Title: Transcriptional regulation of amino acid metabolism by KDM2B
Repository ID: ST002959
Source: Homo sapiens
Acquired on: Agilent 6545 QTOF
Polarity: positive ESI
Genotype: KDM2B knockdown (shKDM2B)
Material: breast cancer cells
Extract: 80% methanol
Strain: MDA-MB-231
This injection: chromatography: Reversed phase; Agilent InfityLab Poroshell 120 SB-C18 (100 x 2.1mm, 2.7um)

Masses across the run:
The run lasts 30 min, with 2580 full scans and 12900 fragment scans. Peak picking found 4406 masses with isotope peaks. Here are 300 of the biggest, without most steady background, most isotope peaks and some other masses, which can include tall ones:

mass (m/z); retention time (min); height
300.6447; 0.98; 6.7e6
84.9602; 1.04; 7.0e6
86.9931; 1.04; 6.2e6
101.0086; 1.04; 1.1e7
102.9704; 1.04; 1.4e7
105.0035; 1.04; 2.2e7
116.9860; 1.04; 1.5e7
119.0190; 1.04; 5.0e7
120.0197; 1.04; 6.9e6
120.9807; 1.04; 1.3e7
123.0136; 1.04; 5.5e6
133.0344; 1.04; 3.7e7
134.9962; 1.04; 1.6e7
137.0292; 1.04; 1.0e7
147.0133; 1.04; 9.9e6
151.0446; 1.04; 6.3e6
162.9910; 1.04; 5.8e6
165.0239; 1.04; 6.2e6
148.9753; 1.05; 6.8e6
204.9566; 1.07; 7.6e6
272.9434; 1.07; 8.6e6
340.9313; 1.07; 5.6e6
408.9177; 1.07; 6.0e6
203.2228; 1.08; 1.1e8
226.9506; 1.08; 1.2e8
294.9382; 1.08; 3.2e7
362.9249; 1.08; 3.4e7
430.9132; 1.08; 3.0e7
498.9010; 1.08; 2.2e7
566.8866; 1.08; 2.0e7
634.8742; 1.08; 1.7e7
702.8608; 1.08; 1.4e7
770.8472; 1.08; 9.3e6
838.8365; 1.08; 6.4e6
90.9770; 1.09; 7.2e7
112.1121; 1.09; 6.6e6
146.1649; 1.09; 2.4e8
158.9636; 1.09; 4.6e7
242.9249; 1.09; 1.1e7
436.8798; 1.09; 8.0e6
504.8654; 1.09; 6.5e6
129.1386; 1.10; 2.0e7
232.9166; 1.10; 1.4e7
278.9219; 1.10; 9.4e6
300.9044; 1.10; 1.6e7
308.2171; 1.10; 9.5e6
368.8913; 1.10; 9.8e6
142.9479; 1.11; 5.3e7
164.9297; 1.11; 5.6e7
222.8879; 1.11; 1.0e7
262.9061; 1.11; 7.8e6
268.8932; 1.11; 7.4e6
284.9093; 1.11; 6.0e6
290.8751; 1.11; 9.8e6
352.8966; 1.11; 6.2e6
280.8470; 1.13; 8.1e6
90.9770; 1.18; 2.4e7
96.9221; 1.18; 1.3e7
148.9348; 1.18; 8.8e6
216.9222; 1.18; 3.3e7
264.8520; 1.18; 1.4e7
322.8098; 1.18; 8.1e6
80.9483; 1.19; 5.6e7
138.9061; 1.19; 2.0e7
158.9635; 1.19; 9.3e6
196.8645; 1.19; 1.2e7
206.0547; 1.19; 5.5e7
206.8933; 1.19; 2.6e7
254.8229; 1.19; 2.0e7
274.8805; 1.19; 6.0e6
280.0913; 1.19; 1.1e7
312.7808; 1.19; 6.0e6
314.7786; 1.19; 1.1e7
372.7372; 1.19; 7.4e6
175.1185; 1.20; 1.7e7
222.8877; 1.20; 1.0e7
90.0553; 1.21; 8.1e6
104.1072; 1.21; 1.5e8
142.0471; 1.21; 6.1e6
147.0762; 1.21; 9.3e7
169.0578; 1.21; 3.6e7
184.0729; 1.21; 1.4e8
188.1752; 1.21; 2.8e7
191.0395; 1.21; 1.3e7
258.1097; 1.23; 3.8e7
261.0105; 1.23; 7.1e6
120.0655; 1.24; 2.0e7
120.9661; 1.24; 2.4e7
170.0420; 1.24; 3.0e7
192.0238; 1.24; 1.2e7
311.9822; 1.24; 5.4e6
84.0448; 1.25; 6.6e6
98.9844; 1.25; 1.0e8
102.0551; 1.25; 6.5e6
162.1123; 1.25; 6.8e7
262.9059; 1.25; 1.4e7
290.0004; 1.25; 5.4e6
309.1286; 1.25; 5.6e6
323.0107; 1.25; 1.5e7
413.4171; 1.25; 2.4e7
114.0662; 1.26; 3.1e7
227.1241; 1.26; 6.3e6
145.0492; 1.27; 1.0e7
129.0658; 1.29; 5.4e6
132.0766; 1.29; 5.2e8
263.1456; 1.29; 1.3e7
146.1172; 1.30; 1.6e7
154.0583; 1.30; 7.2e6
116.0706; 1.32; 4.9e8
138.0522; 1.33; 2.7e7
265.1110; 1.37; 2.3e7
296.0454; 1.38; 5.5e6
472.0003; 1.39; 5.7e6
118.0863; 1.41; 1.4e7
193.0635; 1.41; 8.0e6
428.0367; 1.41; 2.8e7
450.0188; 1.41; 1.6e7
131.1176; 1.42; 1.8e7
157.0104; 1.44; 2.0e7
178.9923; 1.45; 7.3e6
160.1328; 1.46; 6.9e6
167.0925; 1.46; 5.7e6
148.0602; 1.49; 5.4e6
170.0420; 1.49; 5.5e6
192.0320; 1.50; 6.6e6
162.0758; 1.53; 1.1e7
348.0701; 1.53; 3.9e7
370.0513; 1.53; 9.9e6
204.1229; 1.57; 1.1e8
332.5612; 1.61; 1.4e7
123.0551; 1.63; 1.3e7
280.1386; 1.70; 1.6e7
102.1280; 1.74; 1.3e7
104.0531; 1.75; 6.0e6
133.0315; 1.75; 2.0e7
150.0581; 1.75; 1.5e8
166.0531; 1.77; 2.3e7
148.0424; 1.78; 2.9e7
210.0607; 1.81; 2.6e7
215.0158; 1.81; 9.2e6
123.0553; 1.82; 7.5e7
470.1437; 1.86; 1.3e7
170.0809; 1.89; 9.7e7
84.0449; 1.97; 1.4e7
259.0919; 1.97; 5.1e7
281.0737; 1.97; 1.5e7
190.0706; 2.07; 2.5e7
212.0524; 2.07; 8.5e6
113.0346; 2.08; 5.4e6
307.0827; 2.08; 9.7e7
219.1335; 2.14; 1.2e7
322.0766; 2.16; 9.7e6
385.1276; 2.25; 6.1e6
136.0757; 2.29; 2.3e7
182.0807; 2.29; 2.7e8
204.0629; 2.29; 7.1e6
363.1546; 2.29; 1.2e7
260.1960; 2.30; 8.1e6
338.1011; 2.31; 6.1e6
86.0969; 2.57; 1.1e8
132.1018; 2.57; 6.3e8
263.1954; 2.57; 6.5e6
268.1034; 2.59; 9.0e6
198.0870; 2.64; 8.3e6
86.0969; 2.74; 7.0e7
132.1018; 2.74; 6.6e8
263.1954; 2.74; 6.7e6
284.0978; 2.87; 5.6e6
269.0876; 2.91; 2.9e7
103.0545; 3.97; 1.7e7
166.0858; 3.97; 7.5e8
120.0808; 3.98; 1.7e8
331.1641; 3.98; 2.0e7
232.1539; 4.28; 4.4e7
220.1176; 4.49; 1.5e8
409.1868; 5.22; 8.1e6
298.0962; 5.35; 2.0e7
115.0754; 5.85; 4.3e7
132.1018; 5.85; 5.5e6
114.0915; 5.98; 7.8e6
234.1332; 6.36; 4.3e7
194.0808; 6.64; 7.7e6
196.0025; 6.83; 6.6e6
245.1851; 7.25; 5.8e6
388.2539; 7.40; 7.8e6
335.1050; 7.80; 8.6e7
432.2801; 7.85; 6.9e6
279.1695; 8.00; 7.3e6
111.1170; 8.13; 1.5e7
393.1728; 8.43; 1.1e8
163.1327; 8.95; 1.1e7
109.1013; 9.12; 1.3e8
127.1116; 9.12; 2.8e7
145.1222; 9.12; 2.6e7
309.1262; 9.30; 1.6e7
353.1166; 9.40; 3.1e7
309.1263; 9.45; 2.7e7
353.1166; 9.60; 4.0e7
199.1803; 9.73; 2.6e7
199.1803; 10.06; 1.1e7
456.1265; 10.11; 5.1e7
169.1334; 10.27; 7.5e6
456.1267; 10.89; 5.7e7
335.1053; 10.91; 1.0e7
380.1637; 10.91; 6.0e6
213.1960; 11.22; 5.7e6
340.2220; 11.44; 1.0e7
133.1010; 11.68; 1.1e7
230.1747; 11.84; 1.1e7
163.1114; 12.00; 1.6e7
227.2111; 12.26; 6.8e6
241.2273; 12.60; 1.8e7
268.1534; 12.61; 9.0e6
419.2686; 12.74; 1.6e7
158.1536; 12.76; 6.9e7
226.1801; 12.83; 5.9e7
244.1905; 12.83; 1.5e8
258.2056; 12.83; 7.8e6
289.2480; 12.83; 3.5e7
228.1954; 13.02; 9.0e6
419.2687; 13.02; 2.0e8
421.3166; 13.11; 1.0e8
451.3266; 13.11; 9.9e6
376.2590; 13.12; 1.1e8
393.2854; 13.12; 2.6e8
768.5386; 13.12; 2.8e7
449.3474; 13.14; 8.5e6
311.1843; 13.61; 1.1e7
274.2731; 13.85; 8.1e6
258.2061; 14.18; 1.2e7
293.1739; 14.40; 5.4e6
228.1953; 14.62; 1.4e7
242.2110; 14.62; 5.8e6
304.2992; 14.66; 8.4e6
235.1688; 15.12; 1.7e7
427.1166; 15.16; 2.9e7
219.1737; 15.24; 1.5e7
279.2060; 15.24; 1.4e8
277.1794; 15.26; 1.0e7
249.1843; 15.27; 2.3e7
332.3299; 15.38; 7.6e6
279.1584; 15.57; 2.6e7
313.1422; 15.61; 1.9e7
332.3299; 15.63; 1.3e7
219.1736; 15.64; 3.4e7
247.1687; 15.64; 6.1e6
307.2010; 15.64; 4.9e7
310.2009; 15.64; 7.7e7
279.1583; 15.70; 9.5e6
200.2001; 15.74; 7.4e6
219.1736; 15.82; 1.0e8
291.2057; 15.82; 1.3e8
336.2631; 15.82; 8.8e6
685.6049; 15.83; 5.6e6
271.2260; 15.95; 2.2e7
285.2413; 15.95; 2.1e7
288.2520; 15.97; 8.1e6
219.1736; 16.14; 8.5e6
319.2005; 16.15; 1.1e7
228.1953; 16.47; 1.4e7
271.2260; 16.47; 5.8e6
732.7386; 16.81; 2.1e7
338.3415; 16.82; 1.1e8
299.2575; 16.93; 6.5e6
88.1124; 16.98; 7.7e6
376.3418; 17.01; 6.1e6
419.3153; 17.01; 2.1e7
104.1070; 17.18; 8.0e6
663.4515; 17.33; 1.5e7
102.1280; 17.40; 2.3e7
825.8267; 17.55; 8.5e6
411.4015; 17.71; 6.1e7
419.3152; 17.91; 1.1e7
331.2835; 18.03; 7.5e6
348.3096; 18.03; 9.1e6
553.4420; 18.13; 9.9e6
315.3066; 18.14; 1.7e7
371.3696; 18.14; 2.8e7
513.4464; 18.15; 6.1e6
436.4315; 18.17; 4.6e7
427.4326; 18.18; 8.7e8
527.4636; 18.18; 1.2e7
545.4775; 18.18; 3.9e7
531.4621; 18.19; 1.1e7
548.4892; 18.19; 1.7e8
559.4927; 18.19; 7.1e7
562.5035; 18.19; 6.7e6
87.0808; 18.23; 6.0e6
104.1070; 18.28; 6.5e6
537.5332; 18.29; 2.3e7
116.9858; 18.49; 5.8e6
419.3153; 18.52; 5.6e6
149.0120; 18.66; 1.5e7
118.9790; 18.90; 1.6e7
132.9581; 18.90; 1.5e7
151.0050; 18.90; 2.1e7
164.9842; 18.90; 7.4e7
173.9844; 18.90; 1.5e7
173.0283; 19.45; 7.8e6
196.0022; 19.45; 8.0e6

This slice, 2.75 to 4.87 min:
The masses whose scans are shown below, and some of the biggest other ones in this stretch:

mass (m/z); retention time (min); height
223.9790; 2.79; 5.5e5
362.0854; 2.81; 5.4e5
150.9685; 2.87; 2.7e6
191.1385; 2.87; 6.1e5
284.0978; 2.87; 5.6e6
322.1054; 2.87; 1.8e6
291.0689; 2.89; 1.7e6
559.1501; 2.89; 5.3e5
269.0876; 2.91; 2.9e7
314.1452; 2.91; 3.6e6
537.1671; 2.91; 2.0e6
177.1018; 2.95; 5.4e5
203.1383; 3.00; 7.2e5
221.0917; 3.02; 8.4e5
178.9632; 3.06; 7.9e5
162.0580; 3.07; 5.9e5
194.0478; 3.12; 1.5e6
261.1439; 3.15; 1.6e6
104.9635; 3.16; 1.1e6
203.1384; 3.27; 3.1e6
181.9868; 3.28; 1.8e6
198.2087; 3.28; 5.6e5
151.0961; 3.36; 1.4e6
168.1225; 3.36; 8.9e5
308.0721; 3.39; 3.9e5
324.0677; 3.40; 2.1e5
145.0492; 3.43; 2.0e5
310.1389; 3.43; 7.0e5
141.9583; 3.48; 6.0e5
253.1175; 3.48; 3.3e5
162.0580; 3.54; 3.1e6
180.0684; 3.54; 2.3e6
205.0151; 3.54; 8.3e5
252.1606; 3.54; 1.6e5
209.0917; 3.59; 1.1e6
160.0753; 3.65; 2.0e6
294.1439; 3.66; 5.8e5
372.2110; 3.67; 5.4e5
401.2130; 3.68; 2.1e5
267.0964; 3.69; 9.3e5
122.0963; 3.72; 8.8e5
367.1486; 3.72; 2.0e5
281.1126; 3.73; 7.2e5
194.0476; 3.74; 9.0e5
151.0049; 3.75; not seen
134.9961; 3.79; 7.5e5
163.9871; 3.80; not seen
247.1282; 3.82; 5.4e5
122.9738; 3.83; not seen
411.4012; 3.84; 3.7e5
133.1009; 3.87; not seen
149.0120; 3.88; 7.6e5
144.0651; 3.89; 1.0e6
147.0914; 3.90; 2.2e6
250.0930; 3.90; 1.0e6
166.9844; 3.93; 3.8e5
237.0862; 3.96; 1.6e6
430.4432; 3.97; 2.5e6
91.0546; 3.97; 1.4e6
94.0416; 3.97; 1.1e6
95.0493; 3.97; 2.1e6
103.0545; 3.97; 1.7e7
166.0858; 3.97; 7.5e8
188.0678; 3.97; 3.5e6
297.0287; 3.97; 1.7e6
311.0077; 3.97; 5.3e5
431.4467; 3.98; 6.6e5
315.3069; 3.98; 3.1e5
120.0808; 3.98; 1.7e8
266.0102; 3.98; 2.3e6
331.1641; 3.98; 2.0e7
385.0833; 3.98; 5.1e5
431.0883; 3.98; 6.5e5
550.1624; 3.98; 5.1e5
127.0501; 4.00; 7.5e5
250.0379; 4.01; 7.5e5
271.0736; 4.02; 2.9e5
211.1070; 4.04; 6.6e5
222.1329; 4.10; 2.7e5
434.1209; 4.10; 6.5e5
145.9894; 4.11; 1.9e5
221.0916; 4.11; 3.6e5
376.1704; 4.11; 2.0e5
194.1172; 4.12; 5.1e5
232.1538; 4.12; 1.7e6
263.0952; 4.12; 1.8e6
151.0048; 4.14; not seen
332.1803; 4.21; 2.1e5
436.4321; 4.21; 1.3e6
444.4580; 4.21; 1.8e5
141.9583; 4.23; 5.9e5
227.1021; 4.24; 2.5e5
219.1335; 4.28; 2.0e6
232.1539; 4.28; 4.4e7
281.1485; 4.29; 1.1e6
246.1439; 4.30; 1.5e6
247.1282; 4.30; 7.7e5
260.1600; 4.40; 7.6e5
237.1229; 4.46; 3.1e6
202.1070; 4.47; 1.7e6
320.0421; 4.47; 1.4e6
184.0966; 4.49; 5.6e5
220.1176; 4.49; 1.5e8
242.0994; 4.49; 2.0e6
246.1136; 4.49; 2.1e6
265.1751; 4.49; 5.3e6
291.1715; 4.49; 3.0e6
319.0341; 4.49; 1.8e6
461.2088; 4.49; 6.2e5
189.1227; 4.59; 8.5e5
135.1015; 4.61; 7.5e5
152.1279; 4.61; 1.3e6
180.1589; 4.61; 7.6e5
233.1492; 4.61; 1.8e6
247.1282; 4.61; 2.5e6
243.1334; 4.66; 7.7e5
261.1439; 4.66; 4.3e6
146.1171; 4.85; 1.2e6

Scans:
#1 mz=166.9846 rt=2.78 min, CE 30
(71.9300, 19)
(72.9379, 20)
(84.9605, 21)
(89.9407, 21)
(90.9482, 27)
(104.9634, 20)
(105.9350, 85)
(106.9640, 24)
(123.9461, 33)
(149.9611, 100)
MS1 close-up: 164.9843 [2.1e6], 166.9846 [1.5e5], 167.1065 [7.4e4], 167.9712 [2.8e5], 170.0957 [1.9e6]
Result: Likely inorganic or metal-containing ion.

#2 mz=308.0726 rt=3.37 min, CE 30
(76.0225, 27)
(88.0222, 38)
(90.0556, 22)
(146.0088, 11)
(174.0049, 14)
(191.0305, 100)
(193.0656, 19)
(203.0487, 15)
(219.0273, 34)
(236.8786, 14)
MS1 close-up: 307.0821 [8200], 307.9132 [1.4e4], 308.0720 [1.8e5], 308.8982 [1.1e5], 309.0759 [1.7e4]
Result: Likely formula C10H17N3O4S2 ([M+H]+, ion C10H18N3O4S2+). Class: Carboxylic acids and derivatives.
Assigned peaks: 219.0273: C7H11N2O2S2+ loss of C3H7NO2; 203.0487: C7H11N2O3S+; 193.0656: C6H13N2O3S+; 191.0305: C6H11N2OS2+; 174.0049: C6H8NOS2+; 146.0088: C5H8NS2+; 90.0556: C3H8NO2+; 88.0222: C3H6NS+; 76.0225: C2H6NS+
Ranked candidates for C10H17N3O4S2 [M+H]+: 0.19 CC(NC(=O)C(CS)NC(=O)C1CSCN1)C(=O)O (in silico); 0.81 none of these

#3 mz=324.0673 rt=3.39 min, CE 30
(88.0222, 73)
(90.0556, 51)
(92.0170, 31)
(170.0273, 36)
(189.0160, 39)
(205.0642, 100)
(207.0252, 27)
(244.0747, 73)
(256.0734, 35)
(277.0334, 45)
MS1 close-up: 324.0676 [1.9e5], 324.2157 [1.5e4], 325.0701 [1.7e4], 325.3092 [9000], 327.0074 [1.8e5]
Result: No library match. No confident formula. By mass alone: 90.0556 C3H8NO2+.

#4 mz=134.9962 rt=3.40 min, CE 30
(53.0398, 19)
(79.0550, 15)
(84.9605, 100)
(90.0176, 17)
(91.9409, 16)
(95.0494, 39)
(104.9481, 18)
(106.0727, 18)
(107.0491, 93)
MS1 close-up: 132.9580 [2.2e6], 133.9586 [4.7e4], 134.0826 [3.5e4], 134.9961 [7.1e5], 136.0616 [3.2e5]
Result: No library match. No confident formula.

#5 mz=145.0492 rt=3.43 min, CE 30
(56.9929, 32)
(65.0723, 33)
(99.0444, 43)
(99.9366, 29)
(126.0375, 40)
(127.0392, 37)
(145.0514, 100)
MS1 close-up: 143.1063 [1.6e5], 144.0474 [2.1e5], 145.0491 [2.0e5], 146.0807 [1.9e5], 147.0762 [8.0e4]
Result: Composition C6H9O4+; not identified further.

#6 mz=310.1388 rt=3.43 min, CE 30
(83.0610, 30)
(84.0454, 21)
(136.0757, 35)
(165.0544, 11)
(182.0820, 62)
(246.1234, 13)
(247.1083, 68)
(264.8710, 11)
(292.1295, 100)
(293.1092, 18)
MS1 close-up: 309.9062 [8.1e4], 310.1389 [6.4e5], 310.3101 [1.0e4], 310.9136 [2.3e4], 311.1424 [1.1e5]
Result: Likely Gln-Tyr, NC(=O)CCC(N)C(=O)NC(Cc1ccc(O)cc1)C(=O)O or a close isomer (C14H19N3O5, [M+H]+). Class: Carboxylic acids and derivatives.
Assigned peaks: 292.1295: C14H18N3O4+ loss of H2O; 247.1083: C13H15N2O3+ loss of CH5NO2; 182.0820: C9H12NO3+; 165.0544: C9H9O3+; 136.0757: C8H10NO+; 84.0454: C4H6NO+; 83.0610: C4H7N2+

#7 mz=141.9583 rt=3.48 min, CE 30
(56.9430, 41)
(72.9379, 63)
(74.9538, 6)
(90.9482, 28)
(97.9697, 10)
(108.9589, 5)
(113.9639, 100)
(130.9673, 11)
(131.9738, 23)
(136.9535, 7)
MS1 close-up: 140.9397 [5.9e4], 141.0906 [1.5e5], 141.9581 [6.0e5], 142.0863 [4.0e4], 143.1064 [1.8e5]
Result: Likely inorganic or metal-containing ion.

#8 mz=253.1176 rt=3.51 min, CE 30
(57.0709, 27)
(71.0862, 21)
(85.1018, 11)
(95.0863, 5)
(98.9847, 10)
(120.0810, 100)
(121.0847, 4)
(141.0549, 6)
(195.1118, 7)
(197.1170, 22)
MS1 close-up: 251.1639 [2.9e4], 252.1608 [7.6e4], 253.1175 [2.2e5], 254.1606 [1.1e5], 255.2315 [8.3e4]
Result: Tentatively H-Phe-Ser-OH, NC(Cc1ccccc1)C(=O)NC(CO)C(=O)O or a related isomer (C12H16N2O4, [M+H]+). Class: Carboxylic acids and derivatives.
Assigned peaks: 197.1170: C11H17O3+ loss of CN2O; 141.0549: C7H9O3+; 120.0810: C8H10N+; 95.0863: C7H11+; 85.1018: C6H13+; 71.0862: C5H11+; 57.0709: C4H9+

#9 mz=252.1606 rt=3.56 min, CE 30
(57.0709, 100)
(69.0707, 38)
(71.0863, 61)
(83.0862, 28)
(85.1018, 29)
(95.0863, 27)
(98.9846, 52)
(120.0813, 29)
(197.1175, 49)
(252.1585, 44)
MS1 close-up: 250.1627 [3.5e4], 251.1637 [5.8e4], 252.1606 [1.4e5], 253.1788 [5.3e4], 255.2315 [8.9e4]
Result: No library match. No confident formula. By mass alone: 120.0813 C8H10N+, 95.0863 C7H11+, 85.1018 C6H13+, 83.0862 C6H11+, 71.0863 C5H11+, 69.0707 C5H9+. Often a marker: 120.0813 (phenylalanine immonium); isomers are possible.

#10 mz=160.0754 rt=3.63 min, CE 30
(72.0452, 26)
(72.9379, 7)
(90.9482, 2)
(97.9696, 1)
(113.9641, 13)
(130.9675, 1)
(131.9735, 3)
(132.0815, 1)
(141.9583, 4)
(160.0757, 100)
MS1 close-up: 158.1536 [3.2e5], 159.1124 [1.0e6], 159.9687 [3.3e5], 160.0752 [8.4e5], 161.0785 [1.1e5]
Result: Tentative composition C10H10NO+.

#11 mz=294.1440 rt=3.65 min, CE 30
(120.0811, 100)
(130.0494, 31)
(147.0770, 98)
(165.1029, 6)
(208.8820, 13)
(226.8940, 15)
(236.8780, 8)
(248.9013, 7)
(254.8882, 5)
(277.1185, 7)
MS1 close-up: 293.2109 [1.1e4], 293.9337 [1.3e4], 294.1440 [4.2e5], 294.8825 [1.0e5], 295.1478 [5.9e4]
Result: Likely Phe-Gln, NC(=O)CCC(NC(=O)C(N)Cc1ccccc1)C(=O)O or a close isomer (C14H19N3O4, [M+H]+).
Assigned peaks: 277.1185: C14H17N2O4+ loss of NH3; 165.1029: C9H13N2O+; 147.0770: C5H11N2O3+; 130.0494: C5H8NO3+; 120.0811: C8H10N+

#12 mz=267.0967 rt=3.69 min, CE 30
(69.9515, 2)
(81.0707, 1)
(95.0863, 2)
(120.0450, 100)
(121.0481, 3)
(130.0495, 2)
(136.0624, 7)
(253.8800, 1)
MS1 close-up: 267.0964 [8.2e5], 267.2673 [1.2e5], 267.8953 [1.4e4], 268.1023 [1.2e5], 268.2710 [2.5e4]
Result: Likely Aminobenzoyl-glutamate, Nc1ccc(C(=O)NC(CCC(=O)O)C(=O)O)cc1 (C12H14N2O5, [M+H]+). Class: Carboxylic acids and derivatives.
Assigned peaks: 120.0450: C7H6NO+ (*C(=O)c1ccc(N)cc1)
Ranked candidates for C12H14N2O5 [M+H]+: 0.80 Aminobenzoyl-glutamate, Nc1ccc(C(=O)NC(CCC(=O)O)C(=O)O)cc1; 0.20 none of these

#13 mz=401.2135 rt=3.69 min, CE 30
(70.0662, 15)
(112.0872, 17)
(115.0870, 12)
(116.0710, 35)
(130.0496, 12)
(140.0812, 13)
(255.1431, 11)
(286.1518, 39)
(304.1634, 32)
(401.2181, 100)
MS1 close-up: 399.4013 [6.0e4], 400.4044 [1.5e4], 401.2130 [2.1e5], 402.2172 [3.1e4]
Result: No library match. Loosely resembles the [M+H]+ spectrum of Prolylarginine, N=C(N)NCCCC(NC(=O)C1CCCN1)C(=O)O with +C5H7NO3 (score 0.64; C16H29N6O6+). Formula candidates: C16H29N6O6+, score 0.56. Top candidate: [M+H]+ of C16H28N6O6. Assuming C16H29N6O6+: assigned ions: 304.1634 C11H22N5O5+, 286.1518 C11H20N5O4+, 130.0496 C5H8NO3+, 116.0710 C5H10NO2+, 115.0870 C5H11N2O+, 112.0872 C5H10N3+, 70.0662 C4H8N+.

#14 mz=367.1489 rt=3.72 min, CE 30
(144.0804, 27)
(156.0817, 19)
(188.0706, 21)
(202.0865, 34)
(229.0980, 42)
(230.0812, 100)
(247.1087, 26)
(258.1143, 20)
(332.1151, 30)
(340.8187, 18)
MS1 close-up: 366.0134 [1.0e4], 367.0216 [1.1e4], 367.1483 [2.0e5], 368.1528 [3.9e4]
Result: Tentatively Tryptophan 2-C-mannoside, NC(Cc1c(C2OC(CO)C(O)C(O)C2O)[nH]c2ccccc12)C(=O)O (C17H22N2O7, [M+H]+).
Assigned peaks: 332.1151: C17H18NO6+ loss of H2O + NH3; 258.1143: C15H16NO3+; 247.1087: C13H15N2O3+; 230.0812: C13H12NO3+; 229.0980: C13H13N2O2+; 202.0865: C12H12NO2+; 188.0706: C11H10NO2+; 156.0817: C11H10N+; 144.0804: C10H10N+
Ranked candidates for C17H22N2O7 [M+H]+: 0.60 Tryptophan 2-C-mannoside, NC(Cc1c(C2OC(CO)C(O)C(O)C2O)[nH]c2ccccc12)C(=O)O; 0.14 O=C(O)C1Cc2c([nH]c3ccccc23)C(C(O)C(O)C(O)C(O)CO)N1; 0.04 1-beta-D-Glucopyranosyl-L-tryptophan, NC(Cc1cn(C2OC(CO)C(O)C(O)C2O)c2ccccc12)C(=O)O; 0.22 none of these

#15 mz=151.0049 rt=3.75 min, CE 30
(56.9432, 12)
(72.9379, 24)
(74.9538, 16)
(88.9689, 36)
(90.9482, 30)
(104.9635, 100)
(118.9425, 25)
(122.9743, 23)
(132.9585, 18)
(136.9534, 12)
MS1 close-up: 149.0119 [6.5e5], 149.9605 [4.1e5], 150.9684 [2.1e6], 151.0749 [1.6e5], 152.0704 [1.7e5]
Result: Likely inorganic or metal-containing ion.

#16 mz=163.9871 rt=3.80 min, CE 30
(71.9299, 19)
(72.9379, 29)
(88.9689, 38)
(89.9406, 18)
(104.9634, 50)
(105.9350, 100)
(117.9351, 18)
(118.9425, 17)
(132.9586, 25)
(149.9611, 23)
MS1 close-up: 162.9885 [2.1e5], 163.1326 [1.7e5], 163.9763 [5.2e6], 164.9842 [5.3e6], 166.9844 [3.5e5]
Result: Likely inorganic or metal-containing ion.

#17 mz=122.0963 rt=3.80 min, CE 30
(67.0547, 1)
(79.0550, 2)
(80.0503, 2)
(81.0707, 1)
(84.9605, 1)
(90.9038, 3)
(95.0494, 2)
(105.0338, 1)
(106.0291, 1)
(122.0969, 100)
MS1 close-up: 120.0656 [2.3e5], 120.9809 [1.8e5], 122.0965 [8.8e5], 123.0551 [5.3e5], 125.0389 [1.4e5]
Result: Composition C8H12N+; not identified further.

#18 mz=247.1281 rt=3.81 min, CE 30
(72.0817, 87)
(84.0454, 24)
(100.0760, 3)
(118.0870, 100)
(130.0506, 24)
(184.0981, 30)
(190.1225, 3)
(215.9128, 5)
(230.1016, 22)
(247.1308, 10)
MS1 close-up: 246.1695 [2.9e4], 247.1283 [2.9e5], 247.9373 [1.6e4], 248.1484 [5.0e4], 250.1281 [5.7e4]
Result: Tentatively gamma-glutamylvaline, CC(C)C(NC(=O)CCC(N)C(=O)O)C(=O)O (C10H18N2O5, [M+H]+). Class: Carboxylic acids and derivatives.
Assigned peaks: 247.1308: precursor; 184.0981: C9H14NO3+ loss of CH5NO2; 130.0506: C5H8NO3+; 118.0870: C5H12NO2+; 84.0454: C4H6NO+; 72.0817: C4H10N+
Ranked candidates for C10H18N2O5 [M+H]+: 0.70 gamma-glutamylvaline, CC(C)C(NC(=O)CCC(N)C(=O)O)C(=O)O; 0.04 2-amino-5-[[(1S)-1-carboxybutyl]amino]-5-oxopentanoic acid, CCCC(NC(=O)CCC(N)C(=O)O)C(=O)O; 0.26 none of these

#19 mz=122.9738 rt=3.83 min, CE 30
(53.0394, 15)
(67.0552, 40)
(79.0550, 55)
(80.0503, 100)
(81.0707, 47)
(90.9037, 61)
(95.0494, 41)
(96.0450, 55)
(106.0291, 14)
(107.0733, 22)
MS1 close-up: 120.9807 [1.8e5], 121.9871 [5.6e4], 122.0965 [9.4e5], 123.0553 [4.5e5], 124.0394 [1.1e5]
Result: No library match. No confident formula.

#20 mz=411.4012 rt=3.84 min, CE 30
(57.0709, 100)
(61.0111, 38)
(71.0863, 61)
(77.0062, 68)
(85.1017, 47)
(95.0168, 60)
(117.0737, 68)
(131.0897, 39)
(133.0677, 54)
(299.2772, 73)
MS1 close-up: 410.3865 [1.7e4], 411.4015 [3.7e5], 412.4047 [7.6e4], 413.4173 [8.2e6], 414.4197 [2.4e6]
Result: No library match. No confident formula. By mass alone: 85.1017 C6H13+, 71.0863 C5H11+.

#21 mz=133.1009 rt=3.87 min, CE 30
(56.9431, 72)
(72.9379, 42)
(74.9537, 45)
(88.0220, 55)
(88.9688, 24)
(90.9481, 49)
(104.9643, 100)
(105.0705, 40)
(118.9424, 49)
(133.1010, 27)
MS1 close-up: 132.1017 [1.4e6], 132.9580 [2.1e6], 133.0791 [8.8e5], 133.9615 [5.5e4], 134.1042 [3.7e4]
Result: Likely inorganic or metal-containing ion.

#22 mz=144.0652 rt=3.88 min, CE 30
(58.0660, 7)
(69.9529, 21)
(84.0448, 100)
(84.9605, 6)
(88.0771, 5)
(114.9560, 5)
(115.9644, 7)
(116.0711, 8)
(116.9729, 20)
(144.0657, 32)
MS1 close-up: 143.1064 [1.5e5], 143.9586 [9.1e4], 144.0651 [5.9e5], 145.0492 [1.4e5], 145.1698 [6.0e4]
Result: Composition C6H10NO3+; not identified further. This scan alone may not settle the call.
Assigned peaks: 144.0657: precursor; 116.0711: C5H10NO2+ loss of CO; 84.0448: C4H6NO+ loss of C2H4O2; 58.0660: C3H8N+ loss of C3H2O3
Ranked candidates: 0.12 Methyl L-pyroglutamate, COC(=O)C1CCC(O)=N1 as [M+H]+; 0.06 methyl glutamate, COC(=O)C(N)CCC(=O)O as [M+H-H2O]+; 0.05 Glutamic acid gamma methyl ester, COC(=O)CCC(N)C(=O)O as [M+H-H2O]+; 0.77 none of these

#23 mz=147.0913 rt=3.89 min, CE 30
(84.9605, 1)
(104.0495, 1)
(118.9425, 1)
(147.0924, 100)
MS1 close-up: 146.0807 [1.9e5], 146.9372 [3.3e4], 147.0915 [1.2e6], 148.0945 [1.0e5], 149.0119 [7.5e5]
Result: Tentatively 2-Phenyl-2-imidazoline, c1ccc(C2=NCCN2)cc1 (C9H10N2, [M+H]+).

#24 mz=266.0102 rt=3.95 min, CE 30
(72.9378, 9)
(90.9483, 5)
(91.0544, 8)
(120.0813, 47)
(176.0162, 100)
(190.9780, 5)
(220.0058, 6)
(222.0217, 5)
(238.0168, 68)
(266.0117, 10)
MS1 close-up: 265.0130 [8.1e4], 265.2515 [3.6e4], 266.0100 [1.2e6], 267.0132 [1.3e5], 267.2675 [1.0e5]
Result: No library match. No confident formula. Losses from the precursor: CO to 238.0168. By mass alone: 91.0544 C7H7+.

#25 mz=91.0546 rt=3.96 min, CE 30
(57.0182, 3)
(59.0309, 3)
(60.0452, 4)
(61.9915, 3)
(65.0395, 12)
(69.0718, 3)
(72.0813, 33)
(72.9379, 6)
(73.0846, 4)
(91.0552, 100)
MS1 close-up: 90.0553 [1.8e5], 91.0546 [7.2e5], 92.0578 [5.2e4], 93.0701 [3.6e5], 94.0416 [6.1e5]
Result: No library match. No confident formula.

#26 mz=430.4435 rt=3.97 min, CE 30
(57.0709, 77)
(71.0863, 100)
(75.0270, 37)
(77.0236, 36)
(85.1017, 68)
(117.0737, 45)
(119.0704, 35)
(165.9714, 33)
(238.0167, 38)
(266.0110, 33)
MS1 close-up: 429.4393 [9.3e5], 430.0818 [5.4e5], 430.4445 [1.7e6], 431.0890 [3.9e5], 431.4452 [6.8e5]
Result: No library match. No confident formula. By mass alone: 119.0704 C5H11O3+, 85.1017 C6H13+, 77.0236 C2H5O3+, 71.0863 C5H11+.

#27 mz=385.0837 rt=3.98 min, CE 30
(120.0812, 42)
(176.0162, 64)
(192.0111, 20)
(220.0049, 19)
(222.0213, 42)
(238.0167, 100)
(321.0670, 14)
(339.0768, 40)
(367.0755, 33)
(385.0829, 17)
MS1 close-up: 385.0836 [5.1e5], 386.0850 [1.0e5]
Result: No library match. Formula candidates: C16H15F2N2O7+, score 0.36. Losses from the precursor: H2O to 367.0755. By mass alone: 120.0812 C8H10N+. Often a marker: 120.0812 (phenylalanine immonium); isomers are possible.

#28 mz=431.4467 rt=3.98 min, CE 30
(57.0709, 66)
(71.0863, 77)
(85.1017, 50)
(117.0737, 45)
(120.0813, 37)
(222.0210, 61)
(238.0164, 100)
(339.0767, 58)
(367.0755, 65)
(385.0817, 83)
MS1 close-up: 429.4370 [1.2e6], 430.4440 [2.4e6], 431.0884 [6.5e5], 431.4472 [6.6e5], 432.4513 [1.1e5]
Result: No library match. No confident formula. By mass alone: 120.0813 C8H10N+, 85.1017 C6H13+, 71.0863 C5H11+. Often a marker: 120.0813 (phenylalanine immonium); isomers are possible.

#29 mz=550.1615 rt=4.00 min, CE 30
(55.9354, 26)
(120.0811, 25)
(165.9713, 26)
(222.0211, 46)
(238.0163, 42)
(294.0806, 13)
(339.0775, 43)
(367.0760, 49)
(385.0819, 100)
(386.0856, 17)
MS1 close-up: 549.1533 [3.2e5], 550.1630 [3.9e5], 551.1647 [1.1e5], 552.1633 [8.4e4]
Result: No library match. No confident formula. By mass alone: 120.0811 C8H10N+. Often a marker: 120.0811 (phenylalanine immonium); isomers are possible.

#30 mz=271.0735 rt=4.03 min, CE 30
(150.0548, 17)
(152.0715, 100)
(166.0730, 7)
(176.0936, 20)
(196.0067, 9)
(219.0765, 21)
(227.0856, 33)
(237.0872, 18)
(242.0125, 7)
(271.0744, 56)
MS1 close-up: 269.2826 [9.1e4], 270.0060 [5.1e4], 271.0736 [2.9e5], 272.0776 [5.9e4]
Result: Tentative composition C11H15N2O4S+.
Assigned peaks: 271.0744: precursor; 237.0872: C11H13N2O4+ loss of H2S; 227.0856: C10H15N2O2S+ loss of CO2; 219.0765: C11H11N2O3+; 196.0067: C8H6NO3S+ loss of C3H9NO; 152.0715: C8H10NO2+; 150.0548: C8H8NO2+
Ranked candidates for C11H14N2O4S [M+H]+: 0.49 Cc1ncc(CO)c(C2NC(C(=O)O)CS2)c1O; 0.51 none of these

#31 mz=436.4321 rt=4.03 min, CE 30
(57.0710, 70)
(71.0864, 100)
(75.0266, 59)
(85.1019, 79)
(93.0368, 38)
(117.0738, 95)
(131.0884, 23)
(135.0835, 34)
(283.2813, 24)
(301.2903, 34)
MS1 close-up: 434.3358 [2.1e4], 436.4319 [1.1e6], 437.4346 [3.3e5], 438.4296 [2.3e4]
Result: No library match. No confident formula. By mass alone: 85.1019 C6H13+, 71.0864 C5H11+.

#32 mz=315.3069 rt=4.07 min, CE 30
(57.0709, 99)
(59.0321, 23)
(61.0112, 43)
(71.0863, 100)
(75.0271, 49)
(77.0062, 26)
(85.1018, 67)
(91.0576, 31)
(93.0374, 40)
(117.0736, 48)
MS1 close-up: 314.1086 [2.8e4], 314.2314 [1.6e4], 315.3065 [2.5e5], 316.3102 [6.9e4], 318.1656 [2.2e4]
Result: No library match. No confident formula. By mass alone: 85.1018 C6H13+, 71.0863 C5H11+.

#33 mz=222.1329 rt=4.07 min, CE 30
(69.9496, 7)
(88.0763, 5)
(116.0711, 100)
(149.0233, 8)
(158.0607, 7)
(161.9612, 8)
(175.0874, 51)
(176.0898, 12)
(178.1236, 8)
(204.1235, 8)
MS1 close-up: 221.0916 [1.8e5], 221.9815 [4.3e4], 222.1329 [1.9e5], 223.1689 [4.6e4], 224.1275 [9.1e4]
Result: Tentative composition C9H20NO5+.
Assigned peaks: 204.1235: C9H18NO4+ loss of H2O; 116.0711: C5H10NO2+; 88.0763: C4H10NO+

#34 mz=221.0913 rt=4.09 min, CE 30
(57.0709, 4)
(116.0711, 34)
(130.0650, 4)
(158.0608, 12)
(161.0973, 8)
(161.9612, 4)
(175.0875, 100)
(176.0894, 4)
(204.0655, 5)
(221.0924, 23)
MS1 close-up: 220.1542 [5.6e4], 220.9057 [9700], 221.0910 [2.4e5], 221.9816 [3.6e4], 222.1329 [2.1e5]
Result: Tentatively Oxindolylalanine, NC(CC1C(=O)Nc2ccccc21)C(=O)O (C11H12N2O3, [M+H]+).
Assigned peaks: 221.0924: precursor; 204.0655: C11H10NO3+ loss of NH3; 175.0875: C10H11N2O+ loss of CH2O2; 158.0608: C10H8NO+ loss of CH5NO2; 130.0650: C9H8N+ loss of C2H5NO3; 116.0711: C5H10NO2+
Ranked candidates for C11H12N2O3 [M+H]+: 0.67 Oxindolylalanine, NC(CC1C(=O)Nc2ccccc21)C(=O)O; 0.33 none of these

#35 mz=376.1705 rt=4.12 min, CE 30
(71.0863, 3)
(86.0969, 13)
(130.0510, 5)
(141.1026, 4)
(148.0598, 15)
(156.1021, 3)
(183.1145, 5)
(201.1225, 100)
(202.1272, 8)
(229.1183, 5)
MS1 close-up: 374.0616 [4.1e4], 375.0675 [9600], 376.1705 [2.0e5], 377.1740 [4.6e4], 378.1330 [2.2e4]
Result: Composition C15H26N3O8+; not identified further. This scan alone may not settle the call.

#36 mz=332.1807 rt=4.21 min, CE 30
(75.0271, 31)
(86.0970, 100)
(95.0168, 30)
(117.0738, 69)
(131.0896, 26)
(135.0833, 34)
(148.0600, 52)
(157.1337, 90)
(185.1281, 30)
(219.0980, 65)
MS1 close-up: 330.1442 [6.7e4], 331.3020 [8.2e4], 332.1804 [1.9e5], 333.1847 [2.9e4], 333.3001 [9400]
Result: Tentative composition C14H26N3O6+.
Assigned peaks: 219.0980: C8H15N2O5+; 185.1281: C9H17N2O2+; 157.1337: C8H17N2O+; 148.0600: C5H10NO4+; 86.0970: C5H12N+
Ranked candidates for C14H25N3O6 [M+H]+: 0.10 Ile-Ala-Glu, CCC(C)C(N)C(=O)NC(C)C(=O)NC(CCC(=O)O)C(=O)O; 0.04 COC(=O)C(CC(=O)O)NC(=O)C(C)NC(=O)C(N)CC(C)C (in silico); 0.86 none of these

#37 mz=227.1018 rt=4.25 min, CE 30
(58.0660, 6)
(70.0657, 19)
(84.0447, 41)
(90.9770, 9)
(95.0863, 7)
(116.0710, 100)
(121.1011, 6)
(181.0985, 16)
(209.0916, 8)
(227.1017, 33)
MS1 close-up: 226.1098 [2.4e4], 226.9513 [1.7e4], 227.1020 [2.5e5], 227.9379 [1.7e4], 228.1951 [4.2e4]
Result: Tentatively PyroGlu-Pro, O=C1CCC(C(=O)N2CCCC2C(=O)O)N1 or a related isomer (C10H14N2O4, [M+H]+). Class: Carboxylic acids and derivatives.
Assigned peaks: 227.1017: precursor; 181.0985: C9H13N2O2+ loss of CH2O2; 121.1011: C9H13+; 116.0710: C5H10NO2+; 95.0863: C7H11+; 84.0447: C4H6NO+; 70.0657: C4H8N+; 58.0660: C3H8N+

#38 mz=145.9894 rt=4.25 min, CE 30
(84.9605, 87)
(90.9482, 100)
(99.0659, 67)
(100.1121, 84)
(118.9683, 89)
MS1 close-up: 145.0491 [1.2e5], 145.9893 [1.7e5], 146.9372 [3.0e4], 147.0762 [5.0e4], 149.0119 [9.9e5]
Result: Likely inorganic or metal-containing ion.

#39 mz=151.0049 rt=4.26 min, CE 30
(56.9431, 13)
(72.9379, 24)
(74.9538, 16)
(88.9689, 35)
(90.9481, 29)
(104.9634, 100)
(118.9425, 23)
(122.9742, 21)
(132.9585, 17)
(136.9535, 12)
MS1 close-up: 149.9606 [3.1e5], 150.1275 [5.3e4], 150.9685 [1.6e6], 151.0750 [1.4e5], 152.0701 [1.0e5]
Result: Likely inorganic or metal-containing ion.

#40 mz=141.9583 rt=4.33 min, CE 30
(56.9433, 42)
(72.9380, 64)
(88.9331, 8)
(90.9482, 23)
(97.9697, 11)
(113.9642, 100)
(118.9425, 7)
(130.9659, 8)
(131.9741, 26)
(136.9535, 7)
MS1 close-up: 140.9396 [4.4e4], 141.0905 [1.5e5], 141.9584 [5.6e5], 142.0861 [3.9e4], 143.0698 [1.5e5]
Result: Likely inorganic or metal-containing ion.

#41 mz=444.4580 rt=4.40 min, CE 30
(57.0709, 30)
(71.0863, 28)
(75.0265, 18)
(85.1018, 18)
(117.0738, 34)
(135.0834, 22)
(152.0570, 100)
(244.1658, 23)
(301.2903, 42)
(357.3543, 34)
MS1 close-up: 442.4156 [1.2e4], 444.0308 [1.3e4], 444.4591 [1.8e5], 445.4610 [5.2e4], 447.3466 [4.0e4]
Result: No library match. No confident formula. By mass alone: 85.1018 C6H13+, 71.0863 C5H11+.

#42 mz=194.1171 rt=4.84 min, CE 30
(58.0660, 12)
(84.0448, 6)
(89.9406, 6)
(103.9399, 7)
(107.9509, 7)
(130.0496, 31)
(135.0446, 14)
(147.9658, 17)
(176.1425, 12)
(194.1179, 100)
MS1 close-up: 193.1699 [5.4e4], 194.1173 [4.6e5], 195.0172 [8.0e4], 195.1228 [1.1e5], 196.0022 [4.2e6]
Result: Tentative composition C11H16NO2+. This scan alone may not settle the call.

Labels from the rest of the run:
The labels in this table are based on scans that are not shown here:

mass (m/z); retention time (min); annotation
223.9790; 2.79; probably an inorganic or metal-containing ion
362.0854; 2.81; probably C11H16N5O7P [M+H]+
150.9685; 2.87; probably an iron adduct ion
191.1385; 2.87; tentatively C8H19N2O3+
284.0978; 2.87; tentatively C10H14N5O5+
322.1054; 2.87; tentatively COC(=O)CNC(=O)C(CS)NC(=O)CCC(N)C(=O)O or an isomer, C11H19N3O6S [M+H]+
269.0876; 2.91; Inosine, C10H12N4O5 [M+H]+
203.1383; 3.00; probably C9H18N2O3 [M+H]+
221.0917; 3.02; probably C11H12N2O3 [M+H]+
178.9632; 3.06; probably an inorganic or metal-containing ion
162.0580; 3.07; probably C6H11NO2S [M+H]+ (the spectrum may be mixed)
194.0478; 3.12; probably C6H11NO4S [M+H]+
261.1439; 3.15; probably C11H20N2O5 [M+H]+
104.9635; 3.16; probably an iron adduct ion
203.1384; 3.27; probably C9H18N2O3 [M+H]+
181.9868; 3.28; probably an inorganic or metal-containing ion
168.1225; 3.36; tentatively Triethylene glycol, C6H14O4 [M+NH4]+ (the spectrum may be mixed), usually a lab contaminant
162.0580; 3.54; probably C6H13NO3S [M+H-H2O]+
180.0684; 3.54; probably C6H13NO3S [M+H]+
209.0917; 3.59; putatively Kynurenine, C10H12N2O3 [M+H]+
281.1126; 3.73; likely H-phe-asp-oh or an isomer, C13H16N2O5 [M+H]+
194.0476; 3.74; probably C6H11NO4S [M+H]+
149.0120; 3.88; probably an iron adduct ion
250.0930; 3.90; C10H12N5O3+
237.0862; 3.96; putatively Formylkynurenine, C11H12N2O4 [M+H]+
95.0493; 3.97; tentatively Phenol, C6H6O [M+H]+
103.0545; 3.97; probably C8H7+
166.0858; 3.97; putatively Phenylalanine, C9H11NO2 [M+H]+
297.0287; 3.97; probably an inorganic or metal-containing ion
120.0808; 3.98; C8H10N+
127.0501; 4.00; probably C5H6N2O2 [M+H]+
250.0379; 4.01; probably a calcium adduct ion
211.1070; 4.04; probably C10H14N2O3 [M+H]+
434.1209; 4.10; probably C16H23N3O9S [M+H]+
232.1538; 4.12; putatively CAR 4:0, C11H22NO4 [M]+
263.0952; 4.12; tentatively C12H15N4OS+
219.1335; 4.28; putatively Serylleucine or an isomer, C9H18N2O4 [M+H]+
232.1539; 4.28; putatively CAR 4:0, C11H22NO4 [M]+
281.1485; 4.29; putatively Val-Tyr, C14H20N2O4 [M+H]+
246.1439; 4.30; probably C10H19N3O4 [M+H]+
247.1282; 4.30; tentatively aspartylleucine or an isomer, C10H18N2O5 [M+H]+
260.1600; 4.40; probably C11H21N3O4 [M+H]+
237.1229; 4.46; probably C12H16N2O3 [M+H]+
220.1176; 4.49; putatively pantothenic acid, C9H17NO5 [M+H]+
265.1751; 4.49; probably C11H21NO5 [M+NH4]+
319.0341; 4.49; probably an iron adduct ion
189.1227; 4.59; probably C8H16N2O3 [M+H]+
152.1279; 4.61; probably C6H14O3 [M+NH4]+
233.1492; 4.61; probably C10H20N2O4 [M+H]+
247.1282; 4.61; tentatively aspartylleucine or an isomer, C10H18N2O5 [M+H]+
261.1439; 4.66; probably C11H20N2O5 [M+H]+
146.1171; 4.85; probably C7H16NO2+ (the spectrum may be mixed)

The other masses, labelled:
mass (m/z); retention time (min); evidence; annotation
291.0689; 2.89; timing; probably [M+Na]+ of the molecule that gives 269.0876 (Inosine)
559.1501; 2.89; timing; probably [2M+Na]+ of the molecule that gives 269.0876 (Inosine)
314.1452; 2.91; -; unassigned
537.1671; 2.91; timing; probably [2M+H]+ of the molecule that gives 269.0876 (Inosine)
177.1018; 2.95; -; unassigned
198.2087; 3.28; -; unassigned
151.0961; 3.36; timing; probably [M+H]+ of the molecule that gives 168.1225 (tentatively Triethylene glycol), usually a lab contaminant
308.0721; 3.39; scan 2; probably C10H17N3O4S2 [M+H]+
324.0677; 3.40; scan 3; unassigned
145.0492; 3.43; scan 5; probably C6H9O4+
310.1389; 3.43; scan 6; likely Gln-Tyr or an isomer, C14H19N3O5 [M+H]+
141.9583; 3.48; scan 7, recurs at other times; probably an inorganic or metal-containing ion (perhaps background, or a peak's tail)
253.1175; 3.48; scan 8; tentatively H-Phe-Ser-OH or an isomer, C12H16N2O4 [M+H]+
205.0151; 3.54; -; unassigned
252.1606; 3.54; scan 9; unassigned
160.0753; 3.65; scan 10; tentatively C10H10NO+
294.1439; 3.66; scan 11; likely Phe-Gln or an isomer, C14H19N3O4 [M+H]+
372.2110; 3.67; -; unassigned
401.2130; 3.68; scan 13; unassigned
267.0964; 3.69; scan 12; likely Aminobenzoyl-glutamate, C12H14N2O5 [M+H]+
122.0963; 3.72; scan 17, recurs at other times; probably C8H12N+ (perhaps background, or a peak's tail)
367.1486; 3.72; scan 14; tentatively Tryptophan 2-C-mannoside, C17H22N2O7 [M+H]+
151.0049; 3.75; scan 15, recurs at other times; probably an inorganic or metal-containing ion (not in the survey scan, so doubtful) (perhaps background, or a peak's tail)
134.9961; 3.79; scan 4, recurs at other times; unassigned (perhaps background, or a peak's tail)
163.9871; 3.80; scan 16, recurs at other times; probably an inorganic or metal-containing ion (not in the survey scan, so doubtful) (perhaps background, or a peak's tail)
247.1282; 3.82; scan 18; tentatively gamma-glutamylvaline, C10H18N2O5 [M+H]+
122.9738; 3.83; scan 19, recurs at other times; unassigned (perhaps background, or a peak's tail)
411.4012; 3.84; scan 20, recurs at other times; unassigned (perhaps background, or a peak's tail)
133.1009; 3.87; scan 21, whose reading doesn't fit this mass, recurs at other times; unassigned (perhaps background, or a peak's tail)
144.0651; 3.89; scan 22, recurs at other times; probably C6H10NO3+ (perhaps background, or a peak's tail)
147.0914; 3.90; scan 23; tentatively 2-Phenyl-2-imidazoline, C9H10N2 [M+H]+
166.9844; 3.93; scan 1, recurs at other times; probably an inorganic or metal-containing ion (perhaps background, or a peak's tail)
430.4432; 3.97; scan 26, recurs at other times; unassigned (perhaps background, or a peak's tail)
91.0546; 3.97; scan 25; unassigned
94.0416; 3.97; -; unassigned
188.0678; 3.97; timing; probably [M+Na]+ of the molecule that gives 166.0858 (putatively Phenylalanine)
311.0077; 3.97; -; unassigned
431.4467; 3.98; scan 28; unassigned
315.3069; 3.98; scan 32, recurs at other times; unassigned (perhaps background, or a peak's tail)
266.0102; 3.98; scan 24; unassigned
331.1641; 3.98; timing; probably [2M+H]+ of the molecule that gives 166.0858 (putatively Phenylalanine)
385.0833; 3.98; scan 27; unassigned
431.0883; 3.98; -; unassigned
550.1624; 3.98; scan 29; unassigned
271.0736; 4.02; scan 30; tentatively C11H15N2O4S+
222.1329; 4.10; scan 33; tentatively C9H20NO5+
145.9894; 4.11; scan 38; probably an inorganic or metal-containing ion
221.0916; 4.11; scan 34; tentatively Oxindolylalanine, C11H12N2O3 [M+H]+
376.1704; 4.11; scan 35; probably C15H26N3O8+
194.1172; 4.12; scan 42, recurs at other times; tentatively C11H16NO2+ (perhaps background, or a peak's tail)
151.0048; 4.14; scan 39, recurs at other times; probably an inorganic or metal-containing ion (not in the survey scan, so doubtful) (perhaps background, or a peak's tail)
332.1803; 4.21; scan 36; tentatively C14H26N3O6+
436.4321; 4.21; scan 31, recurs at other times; unassigned (perhaps background, or a peak's tail)
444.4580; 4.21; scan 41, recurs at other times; unassigned (perhaps background, or a peak's tail)
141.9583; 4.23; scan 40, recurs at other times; probably an inorganic or metal-containing ion (perhaps background, or a peak's tail)
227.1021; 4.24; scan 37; tentatively PyroGlu-Pro or an isomer, C10H14N2O4 [M+H]+
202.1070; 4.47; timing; probably [M+H-H2O]+ of the molecule that gives 220.1176 (putatively pantothenic acid)
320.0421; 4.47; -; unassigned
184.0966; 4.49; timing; probably [M+H-2H2O]+ of the molecule that gives 220.1176 (putatively pantothenic acid)
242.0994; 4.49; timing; probably [M+Na]+ of the molecule that gives 220.1176 (putatively pantothenic acid)
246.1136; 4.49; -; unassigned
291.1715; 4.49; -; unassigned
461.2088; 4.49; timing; probably [2M+Na]+ of the molecule that gives 220.1176 (putatively pantothenic acid)
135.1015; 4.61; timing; probably [M+H]+ of the molecule that gives 152.1279 (C6H14O3)
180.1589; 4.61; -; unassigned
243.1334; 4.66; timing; probably [M+H-H2O]+ of the molecule that gives 261.1439 (C11H20N2O5)

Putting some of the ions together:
- At 2.91 min, 4 masses probably come from one molecule, Inosine (C10H12N4O5): 269.0876 [M+H]+, 291.0689 [M+Na]+, 537.1671 [2M+H]+ and 559.1501 [2M+Na]+.
- At 3.36 min, 2 masses probably come from one molecule, tentatively Triethylene glycol (C6H14O4), usually a lab contaminant: 168.1225 [M+NH4]+ and 151.0961 [M+H]+.
- At 3.97 min, 3 masses probably come from one molecule, putatively Phenylalanine (C9H11NO2): 166.0858 [M+H]+, 188.0678 [M+Na]+ and 331.1641 [2M+H]+.
- At 4.49 min, 5 masses probably come from one molecule, putatively pantothenic acid (C9H17NO5): 220.1176 [M+H]+, 242.0994 [M+Na]+, 202.1070 [M+H-H2O]+, 184.0966 [M+H-2H2O]+ and 461.2088 [2M+Na]+.
- At 4.61 min, 2 masses probably come from one molecule, C6H14O3: 152.1279 [M+NH4]+ and 135.1015 [M+H]+.
- At 4.66 min, 2 masses probably come from one molecule, C11H20N2O5: 261.1439 [M+H]+ and 243.1334 [M+H-H2O]+.